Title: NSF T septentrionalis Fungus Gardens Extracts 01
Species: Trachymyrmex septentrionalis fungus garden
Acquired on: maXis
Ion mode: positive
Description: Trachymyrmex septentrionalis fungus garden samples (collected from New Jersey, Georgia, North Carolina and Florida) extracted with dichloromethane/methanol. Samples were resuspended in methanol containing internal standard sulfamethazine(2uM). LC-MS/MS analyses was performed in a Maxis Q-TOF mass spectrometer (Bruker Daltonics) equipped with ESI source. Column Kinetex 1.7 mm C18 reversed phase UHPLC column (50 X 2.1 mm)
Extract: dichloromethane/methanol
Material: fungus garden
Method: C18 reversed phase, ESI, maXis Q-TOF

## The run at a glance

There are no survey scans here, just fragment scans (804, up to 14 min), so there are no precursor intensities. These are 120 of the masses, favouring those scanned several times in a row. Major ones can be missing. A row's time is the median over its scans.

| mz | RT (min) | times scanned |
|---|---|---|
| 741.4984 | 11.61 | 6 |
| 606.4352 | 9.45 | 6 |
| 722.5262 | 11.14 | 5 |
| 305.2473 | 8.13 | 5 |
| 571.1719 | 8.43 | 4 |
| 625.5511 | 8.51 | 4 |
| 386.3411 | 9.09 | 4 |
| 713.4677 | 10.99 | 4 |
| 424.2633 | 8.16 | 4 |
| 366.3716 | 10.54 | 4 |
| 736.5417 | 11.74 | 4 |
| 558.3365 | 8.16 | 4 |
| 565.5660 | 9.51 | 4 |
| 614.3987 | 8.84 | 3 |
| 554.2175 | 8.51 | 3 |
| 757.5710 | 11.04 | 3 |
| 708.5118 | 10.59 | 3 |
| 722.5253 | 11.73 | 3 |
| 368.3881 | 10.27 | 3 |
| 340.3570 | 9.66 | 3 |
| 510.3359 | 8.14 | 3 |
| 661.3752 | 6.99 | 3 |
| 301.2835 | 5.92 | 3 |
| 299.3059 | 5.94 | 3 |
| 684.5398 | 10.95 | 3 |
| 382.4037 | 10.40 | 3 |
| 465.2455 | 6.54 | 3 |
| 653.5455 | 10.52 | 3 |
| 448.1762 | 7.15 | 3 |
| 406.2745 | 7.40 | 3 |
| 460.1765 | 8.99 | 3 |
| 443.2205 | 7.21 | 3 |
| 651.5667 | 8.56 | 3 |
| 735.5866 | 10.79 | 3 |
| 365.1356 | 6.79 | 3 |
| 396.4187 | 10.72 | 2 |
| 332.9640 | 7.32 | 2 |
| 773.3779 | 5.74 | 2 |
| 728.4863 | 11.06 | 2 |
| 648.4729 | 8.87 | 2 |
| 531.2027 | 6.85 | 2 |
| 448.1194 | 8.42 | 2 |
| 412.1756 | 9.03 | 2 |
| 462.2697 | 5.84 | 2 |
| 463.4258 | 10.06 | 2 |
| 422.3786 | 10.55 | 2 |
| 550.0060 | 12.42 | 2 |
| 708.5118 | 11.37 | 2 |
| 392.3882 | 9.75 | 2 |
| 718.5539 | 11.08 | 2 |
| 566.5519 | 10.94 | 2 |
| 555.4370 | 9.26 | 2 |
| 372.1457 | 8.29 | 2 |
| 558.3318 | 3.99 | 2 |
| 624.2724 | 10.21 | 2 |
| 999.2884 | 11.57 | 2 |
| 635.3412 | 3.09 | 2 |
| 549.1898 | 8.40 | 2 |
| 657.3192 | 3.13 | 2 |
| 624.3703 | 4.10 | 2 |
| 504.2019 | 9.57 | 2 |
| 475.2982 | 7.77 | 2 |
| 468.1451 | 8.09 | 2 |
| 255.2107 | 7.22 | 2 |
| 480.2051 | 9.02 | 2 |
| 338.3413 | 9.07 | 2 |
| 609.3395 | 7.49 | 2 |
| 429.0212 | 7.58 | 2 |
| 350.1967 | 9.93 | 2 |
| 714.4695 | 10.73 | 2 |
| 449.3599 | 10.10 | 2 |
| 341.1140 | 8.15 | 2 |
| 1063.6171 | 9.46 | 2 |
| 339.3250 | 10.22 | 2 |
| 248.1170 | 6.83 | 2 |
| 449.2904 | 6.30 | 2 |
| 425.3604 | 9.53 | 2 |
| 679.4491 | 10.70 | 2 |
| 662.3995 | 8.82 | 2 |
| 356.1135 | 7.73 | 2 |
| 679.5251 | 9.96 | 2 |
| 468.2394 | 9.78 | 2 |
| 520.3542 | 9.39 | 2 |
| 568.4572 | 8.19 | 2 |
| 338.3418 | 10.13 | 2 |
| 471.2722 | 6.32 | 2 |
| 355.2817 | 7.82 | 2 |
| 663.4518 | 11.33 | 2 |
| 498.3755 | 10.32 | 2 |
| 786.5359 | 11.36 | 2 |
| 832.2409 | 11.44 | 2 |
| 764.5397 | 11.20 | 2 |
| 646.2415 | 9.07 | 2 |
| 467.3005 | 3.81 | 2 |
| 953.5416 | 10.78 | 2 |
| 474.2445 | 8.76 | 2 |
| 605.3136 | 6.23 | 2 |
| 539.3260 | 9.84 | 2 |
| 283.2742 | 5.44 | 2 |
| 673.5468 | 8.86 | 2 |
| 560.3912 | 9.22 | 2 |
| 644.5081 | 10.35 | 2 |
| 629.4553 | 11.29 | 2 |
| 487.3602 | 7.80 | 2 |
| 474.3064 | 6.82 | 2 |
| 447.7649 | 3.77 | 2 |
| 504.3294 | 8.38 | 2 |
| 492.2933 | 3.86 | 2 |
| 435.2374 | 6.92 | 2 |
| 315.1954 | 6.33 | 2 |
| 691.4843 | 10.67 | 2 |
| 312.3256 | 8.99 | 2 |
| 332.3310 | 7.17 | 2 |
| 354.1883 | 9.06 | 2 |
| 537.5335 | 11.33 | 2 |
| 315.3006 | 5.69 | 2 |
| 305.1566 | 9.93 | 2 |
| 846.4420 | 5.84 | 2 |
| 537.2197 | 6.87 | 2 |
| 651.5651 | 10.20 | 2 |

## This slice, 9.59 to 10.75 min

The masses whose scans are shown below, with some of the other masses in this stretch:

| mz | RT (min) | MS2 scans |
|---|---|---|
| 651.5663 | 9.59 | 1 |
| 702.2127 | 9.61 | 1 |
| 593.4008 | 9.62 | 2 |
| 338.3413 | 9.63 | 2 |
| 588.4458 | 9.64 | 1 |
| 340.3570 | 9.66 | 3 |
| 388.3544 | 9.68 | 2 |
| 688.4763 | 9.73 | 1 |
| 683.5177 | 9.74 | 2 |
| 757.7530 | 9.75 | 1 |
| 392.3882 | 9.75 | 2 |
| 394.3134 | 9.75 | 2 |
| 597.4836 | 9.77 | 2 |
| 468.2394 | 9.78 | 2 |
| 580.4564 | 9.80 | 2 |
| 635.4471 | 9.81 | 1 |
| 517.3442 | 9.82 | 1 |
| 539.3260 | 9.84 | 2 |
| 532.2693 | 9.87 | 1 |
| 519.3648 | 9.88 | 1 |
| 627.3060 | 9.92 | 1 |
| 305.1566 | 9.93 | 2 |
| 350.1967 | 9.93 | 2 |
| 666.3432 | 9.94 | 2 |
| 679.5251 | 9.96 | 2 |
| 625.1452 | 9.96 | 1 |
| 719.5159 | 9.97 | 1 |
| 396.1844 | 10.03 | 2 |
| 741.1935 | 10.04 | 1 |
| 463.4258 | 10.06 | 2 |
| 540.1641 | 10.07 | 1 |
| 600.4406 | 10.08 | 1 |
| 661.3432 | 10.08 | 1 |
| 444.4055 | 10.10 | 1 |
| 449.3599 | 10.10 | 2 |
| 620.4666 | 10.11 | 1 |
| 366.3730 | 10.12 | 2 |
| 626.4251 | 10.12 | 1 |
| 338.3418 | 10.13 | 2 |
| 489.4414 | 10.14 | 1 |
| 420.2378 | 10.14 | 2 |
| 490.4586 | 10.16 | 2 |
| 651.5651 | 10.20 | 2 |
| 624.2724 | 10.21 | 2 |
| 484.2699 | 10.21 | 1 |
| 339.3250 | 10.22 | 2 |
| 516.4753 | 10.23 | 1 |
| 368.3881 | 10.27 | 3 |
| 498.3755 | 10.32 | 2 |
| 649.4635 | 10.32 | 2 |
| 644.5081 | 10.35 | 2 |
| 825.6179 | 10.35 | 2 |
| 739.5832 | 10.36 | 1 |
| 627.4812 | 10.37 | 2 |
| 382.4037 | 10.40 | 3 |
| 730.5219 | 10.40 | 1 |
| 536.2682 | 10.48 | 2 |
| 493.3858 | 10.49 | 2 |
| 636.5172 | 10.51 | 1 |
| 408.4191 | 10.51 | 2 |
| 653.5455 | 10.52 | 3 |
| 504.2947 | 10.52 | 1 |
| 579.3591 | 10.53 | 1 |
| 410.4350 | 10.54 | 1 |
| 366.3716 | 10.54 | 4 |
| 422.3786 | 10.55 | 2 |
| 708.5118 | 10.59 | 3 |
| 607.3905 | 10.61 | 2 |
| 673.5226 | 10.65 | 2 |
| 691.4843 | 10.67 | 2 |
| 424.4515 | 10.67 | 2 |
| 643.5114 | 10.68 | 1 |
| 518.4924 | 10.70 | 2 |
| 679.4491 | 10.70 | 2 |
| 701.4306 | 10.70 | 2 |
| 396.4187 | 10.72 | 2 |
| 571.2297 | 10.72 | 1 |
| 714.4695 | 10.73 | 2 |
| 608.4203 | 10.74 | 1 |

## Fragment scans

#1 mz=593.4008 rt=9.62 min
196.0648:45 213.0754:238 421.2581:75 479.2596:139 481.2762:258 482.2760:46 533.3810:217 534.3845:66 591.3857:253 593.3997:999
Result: C32H58NaO8+; most likely C32H58O8 as [M+Na]+. No structure assigned. (p = 0.82).
Structure candidates for C32H58O8 [M+Na]+, most likely first: tris(2-ethylhexyl) 2-acetyloxypropane-1,2,3-tricarboxylate, CCCCC(CC)COC(=O)CC(CC(=O)OCC(CC)CCCC)(OC(C)=O)C(=O)OCC(CC)CCCC, p=0.48; CC(=O)OC(CC(=O)OCCCCCC(C)C)(CC(=O)OCCCCCC(C)C)C(=O)OCCCCCC(C)C, p=0.03; none of these, p=0.49
Peaks: 593.3997 C32H58NaO8+ (precursor); 533.3810 C30H54NaO6+; 481.2762 C24H42NaO8+; 479.2596 C24H40NaO8+; 213.0754 C10H13O5+

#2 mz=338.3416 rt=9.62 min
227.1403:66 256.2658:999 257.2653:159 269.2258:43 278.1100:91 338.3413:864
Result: Best ion formula, uncertain: C22H44NO+.

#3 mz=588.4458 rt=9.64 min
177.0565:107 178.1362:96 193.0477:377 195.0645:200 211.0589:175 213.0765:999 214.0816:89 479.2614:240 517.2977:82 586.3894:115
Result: Elutes with scan 1, and together they fit one molecule, C32H58O8, as [M+Na]+ there and [M+NH4]+ here. [M+NH4]+ of C32H58O8; best candidate, uncertain: tris(2-ethylhexyl) 2-acetyloxypropane-1,2,3-tricarboxylate, CCCCC(CC)COC(=O)CC(CC(=O)OCC(CC)CCCC)(OC(C)=O)C(=O)OCC(CC)CCCC. Another ion of the same compound would help confirm this. (p = 0.61).
Peaks: 213.0765 C10H13O5+; 211.0589 C10H11O5+; 195.0645 C10H11O4+; 177.0565 C13H7N+•

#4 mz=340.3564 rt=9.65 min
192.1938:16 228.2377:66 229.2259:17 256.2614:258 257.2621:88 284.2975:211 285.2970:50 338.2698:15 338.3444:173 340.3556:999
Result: Best ion formula, uncertain: C22H46NO+. This scan alone may not settle the call.

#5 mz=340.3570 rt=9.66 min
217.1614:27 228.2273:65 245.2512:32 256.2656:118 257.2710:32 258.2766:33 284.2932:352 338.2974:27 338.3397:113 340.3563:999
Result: The ion is C22H46NO+. This scan alone may not settle the call. (p = 0.90).
Peaks: 340.3563 C22H46NO+ (precursor); 284.2932 C18H38NO+

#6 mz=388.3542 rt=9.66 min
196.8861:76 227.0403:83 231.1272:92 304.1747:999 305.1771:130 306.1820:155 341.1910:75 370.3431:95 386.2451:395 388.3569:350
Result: The ion is C24H47NNaO+. Another ion of the same compound would help confirm this. Some main peaks are unassigned, so the spectrum may be mixed.

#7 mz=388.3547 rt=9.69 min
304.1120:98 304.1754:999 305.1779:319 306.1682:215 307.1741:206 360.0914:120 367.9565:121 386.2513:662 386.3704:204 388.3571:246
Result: Best ion formula, uncertain: C26H46NO+. This scan alone may not settle the call. Some main peaks are unassigned, so the spectrum may be mixed.

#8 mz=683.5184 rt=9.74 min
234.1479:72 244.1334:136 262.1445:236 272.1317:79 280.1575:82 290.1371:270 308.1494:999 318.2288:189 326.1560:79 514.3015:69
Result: Best ion formula, uncertain: C38H71N2O8+. Another ion of the same compound would help confirm this. (p = 0.70).
Peaks: 318.2288 C19H30N2O2+•; 308.1494 C16H22NO5+; 290.1371 C16H20NO4+; 262.1445 C15H20NO3+; 244.1334 C15H18NO2+; 234.1479 C14H20NO2+

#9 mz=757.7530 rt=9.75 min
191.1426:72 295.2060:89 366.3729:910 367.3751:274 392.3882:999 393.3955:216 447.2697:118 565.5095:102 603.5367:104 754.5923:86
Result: Formula candidates: C50H97N2O2+, score 0.27.

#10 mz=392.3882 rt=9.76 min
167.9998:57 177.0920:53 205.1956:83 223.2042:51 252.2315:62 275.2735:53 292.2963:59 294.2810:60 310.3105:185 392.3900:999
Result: Best ion formula, uncertain: C26H50NO+.

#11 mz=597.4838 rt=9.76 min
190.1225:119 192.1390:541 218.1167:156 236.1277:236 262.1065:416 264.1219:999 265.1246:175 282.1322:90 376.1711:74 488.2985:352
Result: Best ion formula, uncertain: C34H65N2O6+. Another ion of the same compound would help confirm this. (p = 0.76).
Peaks: 282.1322 C14H20NO5+; 264.1219 C14H18NO4+; 262.1065 C14H16NO4+; 236.1277 C13H18NO3+; 218.1167 C13H16NO2+; 192.1390 C12H18NO+; 190.1225 C12H16NO+

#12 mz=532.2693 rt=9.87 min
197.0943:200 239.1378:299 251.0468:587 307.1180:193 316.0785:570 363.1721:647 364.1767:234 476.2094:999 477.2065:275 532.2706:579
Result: Formula candidates: C27H43NNaO6S+, score 0.10.

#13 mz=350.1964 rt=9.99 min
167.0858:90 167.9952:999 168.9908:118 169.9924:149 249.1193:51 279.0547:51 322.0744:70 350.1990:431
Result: Best ion formula, uncertain: C20H32NS2+. This scan alone may not settle the call.

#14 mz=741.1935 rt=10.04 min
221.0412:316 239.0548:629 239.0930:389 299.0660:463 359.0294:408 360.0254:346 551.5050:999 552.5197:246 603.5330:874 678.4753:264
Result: Likely siloxane background ion. This scan alone may not settle the call. (p = 0.93)

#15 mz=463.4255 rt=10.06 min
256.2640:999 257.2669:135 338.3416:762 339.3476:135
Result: Best ion formula, uncertain: C29H55N2O2+. (p = 0.85).
Structure candidates for C29H54N2O2 [M+H]+, most likely first: N-cyclohexyl-N-(cyclohexylcarbamoyl)hexadecanamide, CCCCCCCCCCCCCCCC(=O)N(C(=O)NC1CCCCC1)C1CCCCC1, p=0.31; none of these, p=0.69
Peaks: 338.3416 C22H44NO+; 256.2640 C16H34NO+

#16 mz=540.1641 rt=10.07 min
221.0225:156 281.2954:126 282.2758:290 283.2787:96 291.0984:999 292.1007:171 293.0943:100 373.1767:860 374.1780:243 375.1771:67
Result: Formula candidates: C23H30N3O10S+, score 0.22.

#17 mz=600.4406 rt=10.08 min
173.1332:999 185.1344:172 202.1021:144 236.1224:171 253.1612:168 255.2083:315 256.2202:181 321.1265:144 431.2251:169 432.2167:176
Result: Best ion formula, uncertain: C40H58NO3+.

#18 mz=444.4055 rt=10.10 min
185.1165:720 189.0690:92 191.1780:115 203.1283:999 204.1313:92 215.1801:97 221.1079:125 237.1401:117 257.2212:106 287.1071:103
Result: Tentatively bis (2ethylhexyl) sebacate, CCCCC(CC)COC(=O)CCCCCCCCC(=O)OCC(CC)CCCC or a related isomer (C26H50O4, [M+NH4]+). (p = 0.63). Class: Fatty Acyls.
Peaks: 215.1801 C16H23+; 203.1283 C10H19O4+; 185.1165 C10H17O3+

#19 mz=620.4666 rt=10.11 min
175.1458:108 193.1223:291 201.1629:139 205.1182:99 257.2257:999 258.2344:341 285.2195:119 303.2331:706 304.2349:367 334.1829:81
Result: Best ion formula, uncertain: C40H62NO4+. This scan alone may not settle the call. (p = 0.82).
Peaks: 258.2344 C19H30+•; 257.2257 C19H29+; 201.1629 C15H21+; 193.1223 C12H17O2+

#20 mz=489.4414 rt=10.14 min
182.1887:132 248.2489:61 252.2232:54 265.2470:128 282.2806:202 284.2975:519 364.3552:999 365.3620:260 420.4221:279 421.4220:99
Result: Best ion formula, uncertain: C31H57N2O2+. This scan alone may not settle the call.

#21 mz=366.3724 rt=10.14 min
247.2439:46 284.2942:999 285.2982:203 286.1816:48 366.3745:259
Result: C24H48NO+; most likely C24H47NO as [M+H]+. No structure assigned. This scan alone may not settle the call. (p = 0.84).
Structure candidates for C24H47NO [M+H]+, most likely first: N-cyclohexyloctadecanamide, CCCCCCCCCCCCCCCCCC(=O)NC1CCCCC1, p=0.23; none of these, p=0.77
Peaks: 366.3745 C24H48NO+ (precursor); 284.2942 C18H38NO+

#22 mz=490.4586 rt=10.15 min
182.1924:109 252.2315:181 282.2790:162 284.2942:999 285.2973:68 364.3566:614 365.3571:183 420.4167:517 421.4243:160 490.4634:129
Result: Best ion formula, uncertain: C32H60NO2+. This scan alone may not settle the call. (p = 0.70).
Peaks: 490.4634 C32H60NO2+ (precursor); 364.3566 C24H46NO+; 284.2942 C18H38NO+; 282.2790 C18H36NO+; 252.2315 C16H30NO+

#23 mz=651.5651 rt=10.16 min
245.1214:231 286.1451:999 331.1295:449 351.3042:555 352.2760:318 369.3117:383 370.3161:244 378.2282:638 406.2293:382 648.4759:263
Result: Best ion formula, uncertain: C39H75N2O5+. This scan alone may not settle the call.

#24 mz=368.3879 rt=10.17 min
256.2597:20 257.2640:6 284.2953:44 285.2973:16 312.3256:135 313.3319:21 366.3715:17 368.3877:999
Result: C24H50NO+; most likely C24H49NO as [M+H]+. No structure assigned. (p = 0.98). Class: Fatty Acyls.
Peaks: 368.3877 C24H50NO+ (precursor); 312.3256 C20H42NO+; 284.2953 C18H38NO+

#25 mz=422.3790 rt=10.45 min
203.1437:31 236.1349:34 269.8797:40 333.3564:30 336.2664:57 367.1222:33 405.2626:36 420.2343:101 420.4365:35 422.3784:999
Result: Best ion formula, uncertain: C30H48N+. This scan alone may not settle the call.

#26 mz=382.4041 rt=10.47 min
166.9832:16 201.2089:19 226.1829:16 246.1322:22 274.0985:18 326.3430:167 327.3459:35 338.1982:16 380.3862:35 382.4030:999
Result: Best ion formula, uncertain: C25H52NO+. This scan alone may not settle the call. (p = 0.88).
Structure candidates for C25H51NO [M+H]+, most likely first: N,N-dibutylheptadecanamide, CCCCCCCCCCCCCCCCC(=O)N(CCCC)CCCC, p=0.06; CCCCCCCCCCCCCCCCCCCCC(=O)NCC(C)C (in silico), p=0.06; N,N-bis(2-methylpropyl)heptadecanamide, CCCCCCCCCCCCCCCCC(=O)N(CC(C)C)CC(C)C, p=0.03; none of these, p=0.85
Peaks: 382.4030 C25H52NO+ (precursor); 326.3430 C21H44NO+

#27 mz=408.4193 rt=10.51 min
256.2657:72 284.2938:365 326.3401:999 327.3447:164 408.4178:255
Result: Best ion formula, uncertain: C27H54NO+. This scan alone may not settle the call. (p = 0.79).
Peaks: 408.4178 C27H54NO+ (precursor); 326.3401 C21H44NO+; 284.2938 C18H38NO+

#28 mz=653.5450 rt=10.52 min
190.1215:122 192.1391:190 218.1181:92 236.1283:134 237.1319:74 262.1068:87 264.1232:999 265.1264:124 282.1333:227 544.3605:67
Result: Best ion formula, uncertain: C38H73N2O6+. Another ion of the same compound would help confirm this. (p = 0.69).
Peaks: 282.1333 C14H20NO5+; 264.1232 C14H18NO4+; 262.1068 C14H16NO4+; 237.1319 C10H21O6+; 236.1283 C13H18NO3+; 218.1181 C13H16NO2+; 192.1391 C12H18NO+

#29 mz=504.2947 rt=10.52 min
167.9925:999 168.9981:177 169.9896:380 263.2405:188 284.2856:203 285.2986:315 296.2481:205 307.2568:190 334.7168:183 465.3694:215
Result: Best ion formula, uncertain: C28H42NO7+. Some main peaks are unassigned, so the spectrum may be mixed.

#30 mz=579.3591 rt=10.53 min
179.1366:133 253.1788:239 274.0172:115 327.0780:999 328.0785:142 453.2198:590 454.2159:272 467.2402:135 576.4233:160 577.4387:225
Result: Best ion formula, uncertain: C36H52O4P+.

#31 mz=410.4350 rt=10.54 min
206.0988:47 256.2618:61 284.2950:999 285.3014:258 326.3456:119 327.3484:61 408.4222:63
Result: C27H56NO+; most likely C27H55NO as [M+H]+. No structure assigned. (p = 0.97). Class: Fatty Acyls.
Structure candidates for C27H55NO [M+H]+, most likely first: N-nonyloctadecanamide, CCCCCCCCCCCCCCCCCC(=O)NCCCCCCCCC, p=0.13; N-(7-methyloctyl)octadecanamide, CCCCCCCCCCCCCCCCCC(=O)NCCCCCCC(C)C, p=0.04; none of these, p=0.83
Peaks: 284.2950 C18H38NO+

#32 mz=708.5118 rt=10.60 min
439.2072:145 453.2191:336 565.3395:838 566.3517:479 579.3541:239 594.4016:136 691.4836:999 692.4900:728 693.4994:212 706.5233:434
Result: Ion C42H72NNaO4P+; neutral C42H72NO4P, RDBE 8; structure open.
Peaks: 692.4900 C42H70NaO4P+•; 691.4836 C42H69NaO4P+; 594.4016 C35H58NNaO3P+; 579.3541 C34H53NaO4P+; 566.3517 C33H52NaO4P+•; 565.3395 C33H51NaO4P+

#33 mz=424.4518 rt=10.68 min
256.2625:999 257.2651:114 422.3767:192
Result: C28H58NO+; most likely C28H57NO as [M+H]+. No structure assigned. (p = 0.88).
Structure candidates for C28H57NO [M+H]+, most likely first: N-dodecylhexadecanamide, CCCCCCCCCCCCCCCC(=O)NCCCCCCCCCCCC, p=0.21; none of these, p=0.79
Peaks: 256.2625 C16H34NO+

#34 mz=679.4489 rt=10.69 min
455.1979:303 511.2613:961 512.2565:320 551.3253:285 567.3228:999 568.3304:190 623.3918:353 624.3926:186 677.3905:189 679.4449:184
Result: Best ion formula, uncertain: C42H64O5P+. (p = 0.58). Class: Organic phosphoric acids and derivatives.
Peaks: 679.4449 C42H64O5P+ (precursor); 624.3926 C38H57O5P+•; 568.3304 C34H49O5P+•; 567.3228 C34H48O5P+; 551.3253 C34H48O4P+; 511.2613 C30H40O5P+; 455.1979 C26H32O5P+

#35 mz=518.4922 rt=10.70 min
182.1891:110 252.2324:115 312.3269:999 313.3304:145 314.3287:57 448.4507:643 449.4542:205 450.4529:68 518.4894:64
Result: Best ion formula, uncertain: C34H64NO2+. This scan alone may not settle the call. (p = 0.80).
Peaks: 518.4894 C34H64NO2+ (precursor); 448.4507 C30H58NO+; 312.3269 C20H42NO+; 252.2324 C16H30NO+

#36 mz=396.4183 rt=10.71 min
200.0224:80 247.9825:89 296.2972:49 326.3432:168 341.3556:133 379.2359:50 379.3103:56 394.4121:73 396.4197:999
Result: Best ion formula, uncertain: C26H54NO+. This scan alone may not settle the call.

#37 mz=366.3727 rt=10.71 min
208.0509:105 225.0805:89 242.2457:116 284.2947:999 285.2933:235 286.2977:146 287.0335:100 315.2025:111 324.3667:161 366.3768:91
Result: C24H48NO+; most likely C24H47NO as [M+H]+. No structure assigned. This scan alone may not settle the call. (p = 0.84).
Structure candidates for C24H47NO [M+H]+, most likely first: N-cyclohexyloctadecanamide, CCCCCCCCCCCCCCCCCC(=O)NC1CCCCC1, p=0.23; none of these, p=0.77
Peaks: 366.3768 C24H48NO+ (precursor); 284.2947 C18H38NO+

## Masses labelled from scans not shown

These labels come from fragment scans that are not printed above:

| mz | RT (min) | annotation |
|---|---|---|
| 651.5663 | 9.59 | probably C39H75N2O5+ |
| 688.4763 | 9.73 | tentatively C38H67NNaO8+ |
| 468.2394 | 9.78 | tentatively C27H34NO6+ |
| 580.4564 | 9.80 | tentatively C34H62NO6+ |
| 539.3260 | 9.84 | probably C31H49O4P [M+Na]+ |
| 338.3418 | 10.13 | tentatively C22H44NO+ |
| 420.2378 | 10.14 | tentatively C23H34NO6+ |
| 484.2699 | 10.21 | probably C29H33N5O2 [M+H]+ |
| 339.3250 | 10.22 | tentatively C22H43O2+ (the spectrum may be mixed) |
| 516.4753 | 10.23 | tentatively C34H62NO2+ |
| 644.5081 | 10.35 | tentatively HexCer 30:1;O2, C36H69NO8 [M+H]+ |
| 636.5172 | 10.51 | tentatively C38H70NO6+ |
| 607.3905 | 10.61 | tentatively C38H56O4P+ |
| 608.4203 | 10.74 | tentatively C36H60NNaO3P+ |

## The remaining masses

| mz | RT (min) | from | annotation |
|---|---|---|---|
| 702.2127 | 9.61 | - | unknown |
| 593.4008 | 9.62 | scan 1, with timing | probably [M+Na]+ of the molecule that gives 588.4458 (C32H58O8), usually a lab contaminant |
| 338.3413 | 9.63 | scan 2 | tentatively C22H44NO+ |
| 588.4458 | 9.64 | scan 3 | tentatively tris(2-ethylhexyl) 2-acetyloxypropane-1,2,3-tricarboxylate, C32H58O8 [M+NH4]+, usually a lab contaminant |
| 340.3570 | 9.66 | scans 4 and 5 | tentatively C22H46NO+ |
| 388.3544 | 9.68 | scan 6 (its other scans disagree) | probably C24H47NNaO+ (the spectrum may be mixed) |
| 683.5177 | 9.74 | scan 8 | tentatively C38H71N2O8+ |
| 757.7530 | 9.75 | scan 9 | unknown |
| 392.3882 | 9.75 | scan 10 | tentatively C26H50NO+ |
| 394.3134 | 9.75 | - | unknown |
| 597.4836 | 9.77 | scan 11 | tentatively C34H65N2O6+ |
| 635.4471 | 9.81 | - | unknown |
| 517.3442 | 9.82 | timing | probably [M+H]+ of the molecule that gives 539.3260 (C31H49O4P) |
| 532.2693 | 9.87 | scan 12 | unknown |
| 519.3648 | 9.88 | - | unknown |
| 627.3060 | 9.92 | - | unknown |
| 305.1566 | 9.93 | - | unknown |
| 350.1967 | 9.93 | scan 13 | tentatively C20H32NS2+ |
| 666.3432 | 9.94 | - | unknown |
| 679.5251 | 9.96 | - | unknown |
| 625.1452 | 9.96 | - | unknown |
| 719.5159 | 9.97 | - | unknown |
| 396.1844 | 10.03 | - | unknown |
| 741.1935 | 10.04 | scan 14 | probably a siloxane background ion |
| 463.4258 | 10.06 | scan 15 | tentatively C29H55N2O2+ |
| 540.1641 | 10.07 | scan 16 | unknown |
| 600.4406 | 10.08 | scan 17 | tentatively C40H58NO3+ |
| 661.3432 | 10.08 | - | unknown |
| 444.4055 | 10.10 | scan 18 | tentatively bis (2ethylhexyl) sebacate or an isomer, C26H50O4 [M+NH4]+, usually a lab contaminant |
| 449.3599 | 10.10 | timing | probably [M+Na]+ of the molecule that gives 444.4055 (tentatively bis (2ethylhexyl) sebacate or an isomer), usually a lab contaminant |
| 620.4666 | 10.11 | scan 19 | tentatively C40H62NO4+ |
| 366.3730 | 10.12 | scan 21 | probably C24H47NO [M+H]+ |
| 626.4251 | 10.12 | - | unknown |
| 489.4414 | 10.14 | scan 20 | tentatively C31H57N2O2+ |
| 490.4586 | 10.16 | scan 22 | tentatively C32H60NO2+ |
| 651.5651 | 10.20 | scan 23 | tentatively C39H75N2O5+ |
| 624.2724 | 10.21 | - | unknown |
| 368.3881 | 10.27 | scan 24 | probably C24H49NO [M+H]+ |
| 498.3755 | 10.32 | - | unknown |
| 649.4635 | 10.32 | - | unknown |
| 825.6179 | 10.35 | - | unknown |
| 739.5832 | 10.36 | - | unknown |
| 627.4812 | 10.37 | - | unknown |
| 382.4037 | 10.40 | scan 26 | tentatively C25H52NO+ |
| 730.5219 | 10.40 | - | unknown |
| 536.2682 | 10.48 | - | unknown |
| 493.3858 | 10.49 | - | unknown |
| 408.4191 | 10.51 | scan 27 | tentatively C27H54NO+ |
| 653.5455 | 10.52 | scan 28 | tentatively C38H73N2O6+ |
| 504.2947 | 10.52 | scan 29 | tentatively C28H42NO7+ (the spectrum may be mixed) |
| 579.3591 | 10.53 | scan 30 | tentatively C36H52O4P+ |
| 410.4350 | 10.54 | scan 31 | probably C27H55NO [M+H]+ |
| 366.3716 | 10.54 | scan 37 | probably C24H47NO [M+H]+ |
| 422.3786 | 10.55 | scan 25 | tentatively C30H48N+ |
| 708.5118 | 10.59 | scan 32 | C42H72NNaO4P+ |
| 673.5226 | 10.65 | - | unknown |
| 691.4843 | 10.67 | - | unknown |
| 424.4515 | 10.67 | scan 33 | probably C28H57NO [M+H]+ |
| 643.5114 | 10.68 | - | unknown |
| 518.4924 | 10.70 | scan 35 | tentatively C34H64NO2+ |
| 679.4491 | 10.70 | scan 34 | tentatively C42H64O5P+ |
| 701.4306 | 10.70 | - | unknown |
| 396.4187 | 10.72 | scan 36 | tentatively C26H54NO+ |
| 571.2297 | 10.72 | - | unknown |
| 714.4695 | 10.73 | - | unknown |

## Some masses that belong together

- At 9.64 min, 2 masses probably come from one molecule, tentatively tris(2-ethylhexyl) 2-acetyloxypropane-1,2,3-tricarboxylate (C32H58O8), usually a lab contaminant: 588.4458 [M+NH4]+ and 593.4008 [M+Na]+.
- At 9.84 min, 2 masses probably come from one molecule, C31H49O4P: 539.3260 [M+Na]+ and 517.3442 [M+H]+.
- At 10.10 min, 2 masses probably come from one molecule, tentatively bis (2ethylhexyl) sebacate or an isomer (C26H50O4), usually a lab contaminant: 444.4055 [M+NH4]+ and 449.3599 [M+Na]+.